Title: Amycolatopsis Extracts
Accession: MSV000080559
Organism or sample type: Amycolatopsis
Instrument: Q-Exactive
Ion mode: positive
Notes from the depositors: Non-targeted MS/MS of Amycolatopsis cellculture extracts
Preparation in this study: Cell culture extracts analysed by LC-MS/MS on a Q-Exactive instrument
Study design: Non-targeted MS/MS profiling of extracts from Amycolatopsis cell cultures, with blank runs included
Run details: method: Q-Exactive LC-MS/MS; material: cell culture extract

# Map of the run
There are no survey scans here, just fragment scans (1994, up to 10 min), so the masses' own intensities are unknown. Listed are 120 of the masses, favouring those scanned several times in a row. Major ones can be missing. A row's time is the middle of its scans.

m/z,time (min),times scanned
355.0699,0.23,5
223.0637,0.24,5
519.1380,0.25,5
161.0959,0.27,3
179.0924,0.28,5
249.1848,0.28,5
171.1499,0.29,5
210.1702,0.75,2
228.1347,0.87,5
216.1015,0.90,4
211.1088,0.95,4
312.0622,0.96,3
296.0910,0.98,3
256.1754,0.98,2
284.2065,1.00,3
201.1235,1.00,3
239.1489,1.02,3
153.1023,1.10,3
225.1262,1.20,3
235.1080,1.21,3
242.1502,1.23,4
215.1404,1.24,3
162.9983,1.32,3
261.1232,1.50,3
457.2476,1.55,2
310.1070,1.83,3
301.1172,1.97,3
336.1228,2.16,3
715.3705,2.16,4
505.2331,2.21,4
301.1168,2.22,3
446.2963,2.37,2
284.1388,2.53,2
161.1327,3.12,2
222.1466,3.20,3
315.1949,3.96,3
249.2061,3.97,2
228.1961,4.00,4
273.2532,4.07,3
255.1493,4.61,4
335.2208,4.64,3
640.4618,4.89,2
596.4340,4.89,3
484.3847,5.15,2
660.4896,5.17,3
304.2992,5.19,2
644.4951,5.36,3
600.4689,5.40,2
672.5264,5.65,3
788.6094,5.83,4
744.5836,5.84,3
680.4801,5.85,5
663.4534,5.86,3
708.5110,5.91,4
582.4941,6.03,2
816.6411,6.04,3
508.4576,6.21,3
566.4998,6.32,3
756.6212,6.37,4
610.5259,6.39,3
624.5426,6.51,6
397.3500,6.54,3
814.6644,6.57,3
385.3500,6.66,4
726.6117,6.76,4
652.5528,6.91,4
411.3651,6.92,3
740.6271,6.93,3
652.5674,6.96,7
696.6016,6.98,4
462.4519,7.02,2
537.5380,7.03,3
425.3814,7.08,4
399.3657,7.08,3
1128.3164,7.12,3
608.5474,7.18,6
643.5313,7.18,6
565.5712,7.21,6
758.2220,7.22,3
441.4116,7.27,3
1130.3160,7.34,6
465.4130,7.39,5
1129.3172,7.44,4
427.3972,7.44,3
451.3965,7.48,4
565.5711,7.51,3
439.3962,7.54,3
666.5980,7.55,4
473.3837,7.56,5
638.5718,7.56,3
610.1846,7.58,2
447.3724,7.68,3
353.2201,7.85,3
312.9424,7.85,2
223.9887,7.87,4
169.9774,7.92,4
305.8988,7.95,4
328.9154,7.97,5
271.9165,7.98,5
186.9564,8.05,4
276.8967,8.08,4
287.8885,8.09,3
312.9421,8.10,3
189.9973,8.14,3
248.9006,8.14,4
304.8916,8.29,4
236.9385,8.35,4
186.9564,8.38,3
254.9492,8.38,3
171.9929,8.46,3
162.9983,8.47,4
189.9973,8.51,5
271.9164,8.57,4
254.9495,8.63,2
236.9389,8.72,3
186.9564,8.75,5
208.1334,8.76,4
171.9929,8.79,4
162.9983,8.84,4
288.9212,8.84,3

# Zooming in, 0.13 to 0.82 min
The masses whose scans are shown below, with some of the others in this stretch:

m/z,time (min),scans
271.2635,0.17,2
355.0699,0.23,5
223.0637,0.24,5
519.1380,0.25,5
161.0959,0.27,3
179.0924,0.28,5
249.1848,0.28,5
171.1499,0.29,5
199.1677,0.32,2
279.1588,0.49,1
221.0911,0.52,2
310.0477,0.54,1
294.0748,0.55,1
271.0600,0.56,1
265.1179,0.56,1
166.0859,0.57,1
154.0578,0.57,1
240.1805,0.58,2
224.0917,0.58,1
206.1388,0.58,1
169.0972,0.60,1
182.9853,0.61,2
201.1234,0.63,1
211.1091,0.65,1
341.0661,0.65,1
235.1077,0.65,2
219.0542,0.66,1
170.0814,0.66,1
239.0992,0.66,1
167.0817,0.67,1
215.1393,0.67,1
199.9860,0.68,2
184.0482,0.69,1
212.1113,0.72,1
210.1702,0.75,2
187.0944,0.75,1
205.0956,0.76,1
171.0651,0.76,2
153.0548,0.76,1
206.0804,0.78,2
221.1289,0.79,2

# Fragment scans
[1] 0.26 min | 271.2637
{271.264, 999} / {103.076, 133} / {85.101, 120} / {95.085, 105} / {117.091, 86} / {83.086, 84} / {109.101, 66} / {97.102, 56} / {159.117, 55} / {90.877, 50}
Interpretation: Ion C17H35O2+, likely [M+H]+ of C17H34O2; structure open. (p = 0.92).
Peaks:
- 271.264 precursor
- 117.091 C6H13O2+ loss of C11H22
- 109.101 C8H13+
- 103.076 C5H11O2+ loss of C12H24
- 97.102 C7H13+ loss of C10H22O2
- 95.085 C7H11+
- 85.101 C6H13+ loss of C11H22O2
- 83.086 C6H11+ loss of C11H24O2

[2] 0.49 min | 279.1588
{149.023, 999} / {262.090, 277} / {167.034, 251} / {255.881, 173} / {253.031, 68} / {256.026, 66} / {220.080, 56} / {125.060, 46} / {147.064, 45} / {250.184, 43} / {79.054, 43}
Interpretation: Ion C16H23O4+, likely [M+H]+ of C16H22O4; structure open. (p = 0.95).
Peaks:
- 167.034 C8H7O4+ loss of C8H16
- 149.023 C8H5O3+ loss of C8H18O
- 125.060 C7H9O2+ loss of C9H14O2
- 79.054 C6H7+
Chance of each structure for C16H22O4 [M+H]+:
- Octyl hydrogen phthalate, CCCCCCCCOC(=O)c1ccccc1C(=O)O 0.27
- Diisobutyl phthalate, CC(C)COC(=O)c1ccccc1C(=O)OCC(C)C 0.06
- Dibutyl phthalate, CCCCOC(=O)c1ccccc1C(=O)OCCCC 0.03
- something else 0.64

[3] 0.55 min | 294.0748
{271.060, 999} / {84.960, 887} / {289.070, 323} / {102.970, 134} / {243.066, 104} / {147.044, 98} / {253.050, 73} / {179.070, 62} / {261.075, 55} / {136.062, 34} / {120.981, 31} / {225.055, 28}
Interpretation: Reads as calcium adduct ion (CaC11H19O5Na+). (p = 0.55)

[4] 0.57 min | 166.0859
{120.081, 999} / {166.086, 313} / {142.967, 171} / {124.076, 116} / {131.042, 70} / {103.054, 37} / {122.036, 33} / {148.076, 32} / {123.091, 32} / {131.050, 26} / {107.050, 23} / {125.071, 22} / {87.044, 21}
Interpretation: Ion formula C9H12NO2+; adduct and structure open. (p = 1.00).
Peaks:
- 166.086 precursor
- 124.076 C7H10NO+ loss of C2H2O
- 120.081 C8H10N+ loss of CH2O2

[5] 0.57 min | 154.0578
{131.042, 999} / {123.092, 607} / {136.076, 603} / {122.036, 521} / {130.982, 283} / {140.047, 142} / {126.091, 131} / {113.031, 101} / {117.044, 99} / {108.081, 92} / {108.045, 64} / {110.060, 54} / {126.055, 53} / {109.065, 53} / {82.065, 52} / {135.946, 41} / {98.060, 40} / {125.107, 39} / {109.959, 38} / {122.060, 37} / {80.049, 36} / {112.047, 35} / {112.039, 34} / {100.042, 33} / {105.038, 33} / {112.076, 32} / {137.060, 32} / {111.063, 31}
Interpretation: Fragments with one fitting formula: 108.081 C7H10N+, 82.065 C5H8N+.

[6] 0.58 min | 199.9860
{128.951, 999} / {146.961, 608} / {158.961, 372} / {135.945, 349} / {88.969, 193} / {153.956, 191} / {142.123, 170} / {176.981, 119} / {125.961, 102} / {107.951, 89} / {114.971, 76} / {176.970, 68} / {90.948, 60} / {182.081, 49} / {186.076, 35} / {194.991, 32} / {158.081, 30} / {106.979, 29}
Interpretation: Reads as inorganic or metal-containing ion. (p = 0.80)

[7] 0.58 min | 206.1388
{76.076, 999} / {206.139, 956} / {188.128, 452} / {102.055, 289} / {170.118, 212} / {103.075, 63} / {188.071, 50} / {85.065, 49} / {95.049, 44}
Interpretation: Putatively Dexpanthenol (C9H19NO4, [M+H]+): CC(C)(CO)C(O)C(=O)NCCCO.
Peaks:
- 206.139 precursor
- 188.128 C9H18NO3+ loss of H2O
- 170.118 C9H16NO2+ loss of 2 H2O
- 103.075 C5H11O2+ (piece *C(O)C(C)(C)CO)
- 102.055 C4H8NO2+ (piece *C(=O)NCCCO)
- 95.049 C6H7O+
- 85.065 C5H9O+ loss of C4H11NO3
- 76.076 C3H10NO+ loss of C6H10O3

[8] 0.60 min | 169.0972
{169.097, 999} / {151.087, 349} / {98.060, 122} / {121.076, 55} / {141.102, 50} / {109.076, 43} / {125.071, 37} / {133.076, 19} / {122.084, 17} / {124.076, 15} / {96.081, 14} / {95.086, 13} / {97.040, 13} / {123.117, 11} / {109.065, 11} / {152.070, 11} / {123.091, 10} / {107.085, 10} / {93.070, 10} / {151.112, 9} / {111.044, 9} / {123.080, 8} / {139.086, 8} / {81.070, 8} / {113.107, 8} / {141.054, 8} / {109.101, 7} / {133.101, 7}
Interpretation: Ion formula C8H13N2O2+; adduct and structure open. (p = 1.00).
Peaks:
- 169.097 precursor
- 151.087 C8H11N2O+ loss of H2O
- 141.102 C7H13N2O+ loss of CO
- 133.076 C8H9N2+ loss of 2 H2O
- 125.071 C6H9N2O+ loss of C2H4O
- 124.076 C7H10NO+ loss of CH3NO
- 121.076 C7H9N2+ loss of CH4O2
- 109.076 C6H9N2+ loss of C2H4O2
- 98.060 C5H8NO+ loss of C3H5NO
Chance of each structure for C8H12N2O2 [M+H]+:
- Cyclo(-Ala-Pro), CC1N=C(O)C2CCCN2C1=O 0.54
- N-ethenyl-N-[2-[ethenyl(formyl)amino]ethyl]formamide, C=CN(C=O)CCN(C=C)C=O 0.03
- 3-[2-[[(Z)-3-oxoprop-1-enyl]amino]ethylamino]prop-2-enal, O=CC=CNCCNC=CC=O 0.03
- something else 0.40

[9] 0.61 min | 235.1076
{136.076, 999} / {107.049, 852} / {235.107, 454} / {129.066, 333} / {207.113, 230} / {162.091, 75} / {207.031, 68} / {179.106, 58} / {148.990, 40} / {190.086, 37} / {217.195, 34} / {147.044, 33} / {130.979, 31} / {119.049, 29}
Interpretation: Ion formula C12H15N2O3+; adduct and structure open. (p = 1.00).
Peaks:
- 235.107 precursor
- 207.113 C11H15N2O2+ loss of CO
- 179.106 C11H15O2+ loss of CN2O
- 162.091 C10H12NO+ loss of C2H3NO2
- 136.076 C8H10NO+ loss of C4H5NO2
- 129.066 C5H9N2O2+ loss of C7H6O
- 107.049 C7H7O+ loss of C5H8N2O2

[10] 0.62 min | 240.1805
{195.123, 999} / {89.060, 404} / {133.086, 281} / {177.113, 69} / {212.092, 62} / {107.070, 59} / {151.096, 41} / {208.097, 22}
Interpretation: Likely 3,6,9,12-Tetraoxatetradecan-1-ol, CCOCCOCCOCCOCCO (C10H22O5, [M+NH4]+). (p = 0.73).
Peaks:
- 195.123 C8H19O5+ loss of C2H7N
- 177.113 C8H17O4+
- 151.096 C6H15O4+ (piece *OCCOCCOCCO)
- 107.070 C4H11O3+ (piece *OCCOCCO)
- 89.060 C4H9O2+
Chance of each structure for C10H22O5 [M+NH4]+:
- 3,6,9,12-Tetraoxatetradecan-1-ol, CCOCCOCCOCCOCCO 0.73
- something else 0.27

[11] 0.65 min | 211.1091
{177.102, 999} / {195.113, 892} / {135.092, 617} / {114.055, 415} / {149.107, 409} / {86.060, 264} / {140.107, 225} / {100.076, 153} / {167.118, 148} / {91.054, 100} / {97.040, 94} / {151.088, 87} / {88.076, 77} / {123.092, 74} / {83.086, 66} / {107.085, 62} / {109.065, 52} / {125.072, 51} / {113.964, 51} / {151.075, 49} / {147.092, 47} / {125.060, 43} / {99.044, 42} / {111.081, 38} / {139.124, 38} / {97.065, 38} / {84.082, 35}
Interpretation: Precursor loses CO2 to 167.118. Fragments with one fitting formula: 167.118 C9H15N2O+, 149.107 C9H13N2+, 140.107 C8H14NO+, 135.092 C8H11N2+, 125.072 C6H9N2O+, 123.092 C7H11N2+, 114.055 C5H8NO2+, 107.085 C8H11+, 97.040 C4H5N2O+, 91.054 C7H7+, 88.076 C4H10NO+, 86.060 C4H8NO+, 83.086 C6H11+.

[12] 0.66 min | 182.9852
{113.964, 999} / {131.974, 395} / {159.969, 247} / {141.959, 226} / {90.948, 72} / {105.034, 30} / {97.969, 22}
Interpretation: Reads as inorganic or metal-containing ion. (p = 0.80)

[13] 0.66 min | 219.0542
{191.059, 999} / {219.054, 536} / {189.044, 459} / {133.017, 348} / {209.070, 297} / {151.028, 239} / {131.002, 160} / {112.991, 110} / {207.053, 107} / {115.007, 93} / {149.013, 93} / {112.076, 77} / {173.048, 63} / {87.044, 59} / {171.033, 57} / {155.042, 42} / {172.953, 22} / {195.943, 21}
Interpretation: Reads as calcium adduct ion (CaC7H15O5+). (p = 0.96)

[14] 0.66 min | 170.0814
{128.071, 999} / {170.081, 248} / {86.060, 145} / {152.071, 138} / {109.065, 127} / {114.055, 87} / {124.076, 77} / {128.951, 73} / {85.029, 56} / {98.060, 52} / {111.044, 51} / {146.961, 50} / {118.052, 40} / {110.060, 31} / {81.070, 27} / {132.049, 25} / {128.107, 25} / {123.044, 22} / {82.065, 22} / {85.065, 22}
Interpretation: Ion formula C8H12NO3+; adduct and structure open. (p = 1.00).
Peaks:
- 170.081 precursor
- 152.071 C8H10NO2+ loss of H2O
- 128.071 C6H10NO2+ loss of C2H2O
- 124.076 C7H10NO+ loss of CH2O2
- 114.055 C5H8NO2+ loss of C3H4O
- 111.044 C6H7O2+ loss of C2H5NO
- 109.065 C7H9O+ loss of CH3NO2
- 98.060 C5H8NO+ loss of C3H4O2
- 86.060 C4H8NO+ loss of C4H4O2
- 85.029 C4H5O2+ loss of C4H7NO

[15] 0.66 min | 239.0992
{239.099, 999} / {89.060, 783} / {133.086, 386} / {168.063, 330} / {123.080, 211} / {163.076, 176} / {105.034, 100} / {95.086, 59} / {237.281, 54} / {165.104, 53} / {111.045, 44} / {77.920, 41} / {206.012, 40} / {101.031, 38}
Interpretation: Fragments with one fitting formula: 133.086 C6H13O3+, 111.045 C6H7O2+, 89.060 C4H9O2+. Often a marker: 133.086 (polyethylene glycol unit), 89.060 (polyethylene glycol unit); isomers are possible.

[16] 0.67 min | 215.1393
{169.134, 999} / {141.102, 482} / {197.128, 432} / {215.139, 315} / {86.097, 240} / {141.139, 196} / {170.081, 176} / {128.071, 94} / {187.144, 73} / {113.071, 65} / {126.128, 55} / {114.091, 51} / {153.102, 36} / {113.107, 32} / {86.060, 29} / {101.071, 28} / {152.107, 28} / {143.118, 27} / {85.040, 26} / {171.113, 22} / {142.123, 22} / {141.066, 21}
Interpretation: Ion C10H19N2O3+, likely [M+H]+ of C10H18N2O3; structure open. (p = 0.96).
Peaks:
- 215.139 precursor
- 197.128 C10H17N2O2+ loss of H2O
- 187.144 C9H19N2O2+ loss of CO
- 170.081 C8H12NO3+ loss of C2H7N
- 169.134 C9H17N2O+ loss of CH2O2
- 141.139 C8H17N2+ loss of C2H2O3
- 141.102 C7H13N2O+ loss of C3H6O2
- 128.071 C6H10NO2+ loss of C4H9NO
- 126.128 C8H16N+ loss of C2H3NO3
- 114.091 C6H12NO+ loss of C4H7NO2
- 113.071 C5H9N2O+ loss of C5H10O2
- 86.097 C5H12N+ loss of C5H7NO3
Chance of each structure for C10H18N2O3 [M+H]+:
- CC(C)CC1NC(=O)C(C(C)O)NC1=O 0.23
- 3-butan-2-yl-6-(1-hydroxyethyl)piperazine-2,5-dione, CCC(C)C1NC(=O)C(C(C)O)NC1=O (in silico) 0.10
- CC(C)CC1NC(C(C)C(=O)O)NC1=O 0.03
- something else 0.64

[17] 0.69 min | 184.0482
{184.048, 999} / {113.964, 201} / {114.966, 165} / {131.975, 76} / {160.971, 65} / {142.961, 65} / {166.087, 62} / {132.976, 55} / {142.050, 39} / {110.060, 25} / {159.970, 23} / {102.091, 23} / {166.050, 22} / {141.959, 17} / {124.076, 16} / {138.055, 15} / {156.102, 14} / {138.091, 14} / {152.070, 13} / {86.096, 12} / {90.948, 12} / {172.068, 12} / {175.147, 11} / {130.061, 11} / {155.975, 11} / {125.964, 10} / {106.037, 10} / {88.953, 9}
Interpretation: Fragments with one fitting formula: 142.050 C6H8NO3+.

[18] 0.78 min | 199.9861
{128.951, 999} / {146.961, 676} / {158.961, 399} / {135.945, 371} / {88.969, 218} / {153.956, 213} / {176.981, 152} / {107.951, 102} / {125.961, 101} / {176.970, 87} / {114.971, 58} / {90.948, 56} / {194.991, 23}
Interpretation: Reads as inorganic or metal-containing ion. (p = 0.80)

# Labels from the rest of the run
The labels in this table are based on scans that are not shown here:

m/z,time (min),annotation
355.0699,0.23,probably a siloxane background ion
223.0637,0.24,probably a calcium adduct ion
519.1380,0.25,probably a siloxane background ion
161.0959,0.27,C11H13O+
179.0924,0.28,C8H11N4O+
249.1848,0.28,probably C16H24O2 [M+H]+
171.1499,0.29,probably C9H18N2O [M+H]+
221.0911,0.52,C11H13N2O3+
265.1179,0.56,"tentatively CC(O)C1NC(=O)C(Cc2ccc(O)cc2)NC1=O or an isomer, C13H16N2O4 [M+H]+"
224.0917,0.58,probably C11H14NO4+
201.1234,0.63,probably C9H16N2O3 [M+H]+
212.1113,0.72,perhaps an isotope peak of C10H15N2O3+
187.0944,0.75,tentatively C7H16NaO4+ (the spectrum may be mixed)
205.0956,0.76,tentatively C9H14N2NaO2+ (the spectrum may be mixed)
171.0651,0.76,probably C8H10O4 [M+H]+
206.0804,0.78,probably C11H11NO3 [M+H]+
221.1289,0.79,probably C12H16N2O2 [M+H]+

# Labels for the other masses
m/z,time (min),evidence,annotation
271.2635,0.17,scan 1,probably C17H34O2 [M+H]+
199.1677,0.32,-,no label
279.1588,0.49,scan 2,probably C16H22O4 [M+H]+
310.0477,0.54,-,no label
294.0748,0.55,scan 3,probably a calcium adduct ion
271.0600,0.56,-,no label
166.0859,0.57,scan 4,C9H12NO2+
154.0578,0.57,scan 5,no label
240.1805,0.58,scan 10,"likely 3,6,9,12-Tetraoxatetradecan-1-ol, C10H22O5 [M+NH4]+, usually a lab contaminant"
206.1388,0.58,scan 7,"putatively Dexpanthenol, C9H19NO4 [M+H]+"
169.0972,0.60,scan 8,C8H13N2O2+
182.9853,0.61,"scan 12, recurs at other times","probably an inorganic or metal-containing ion (perhaps background, or a peak's tail)"
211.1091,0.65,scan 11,no label
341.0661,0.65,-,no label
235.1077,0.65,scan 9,C12H15N2O3+
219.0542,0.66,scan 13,probably a calcium adduct ion
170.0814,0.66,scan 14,C8H12NO3+
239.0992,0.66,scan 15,no label
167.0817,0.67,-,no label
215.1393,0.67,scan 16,probably C10H18N2O3 [M+H]+
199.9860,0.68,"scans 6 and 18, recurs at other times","probably an inorganic or metal-containing ion (perhaps background, or a peak's tail)"
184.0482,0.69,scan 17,no label
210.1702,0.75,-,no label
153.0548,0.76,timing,probably [M+H-H2O]+ of the molecule that gives 171.0651 (C8H10O4)

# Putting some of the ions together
- At 0.76 min, 2 masses probably come from one molecule, C8H10O4: 171.0651 [M+H]+ and 153.0548 [M+H-H2O]+.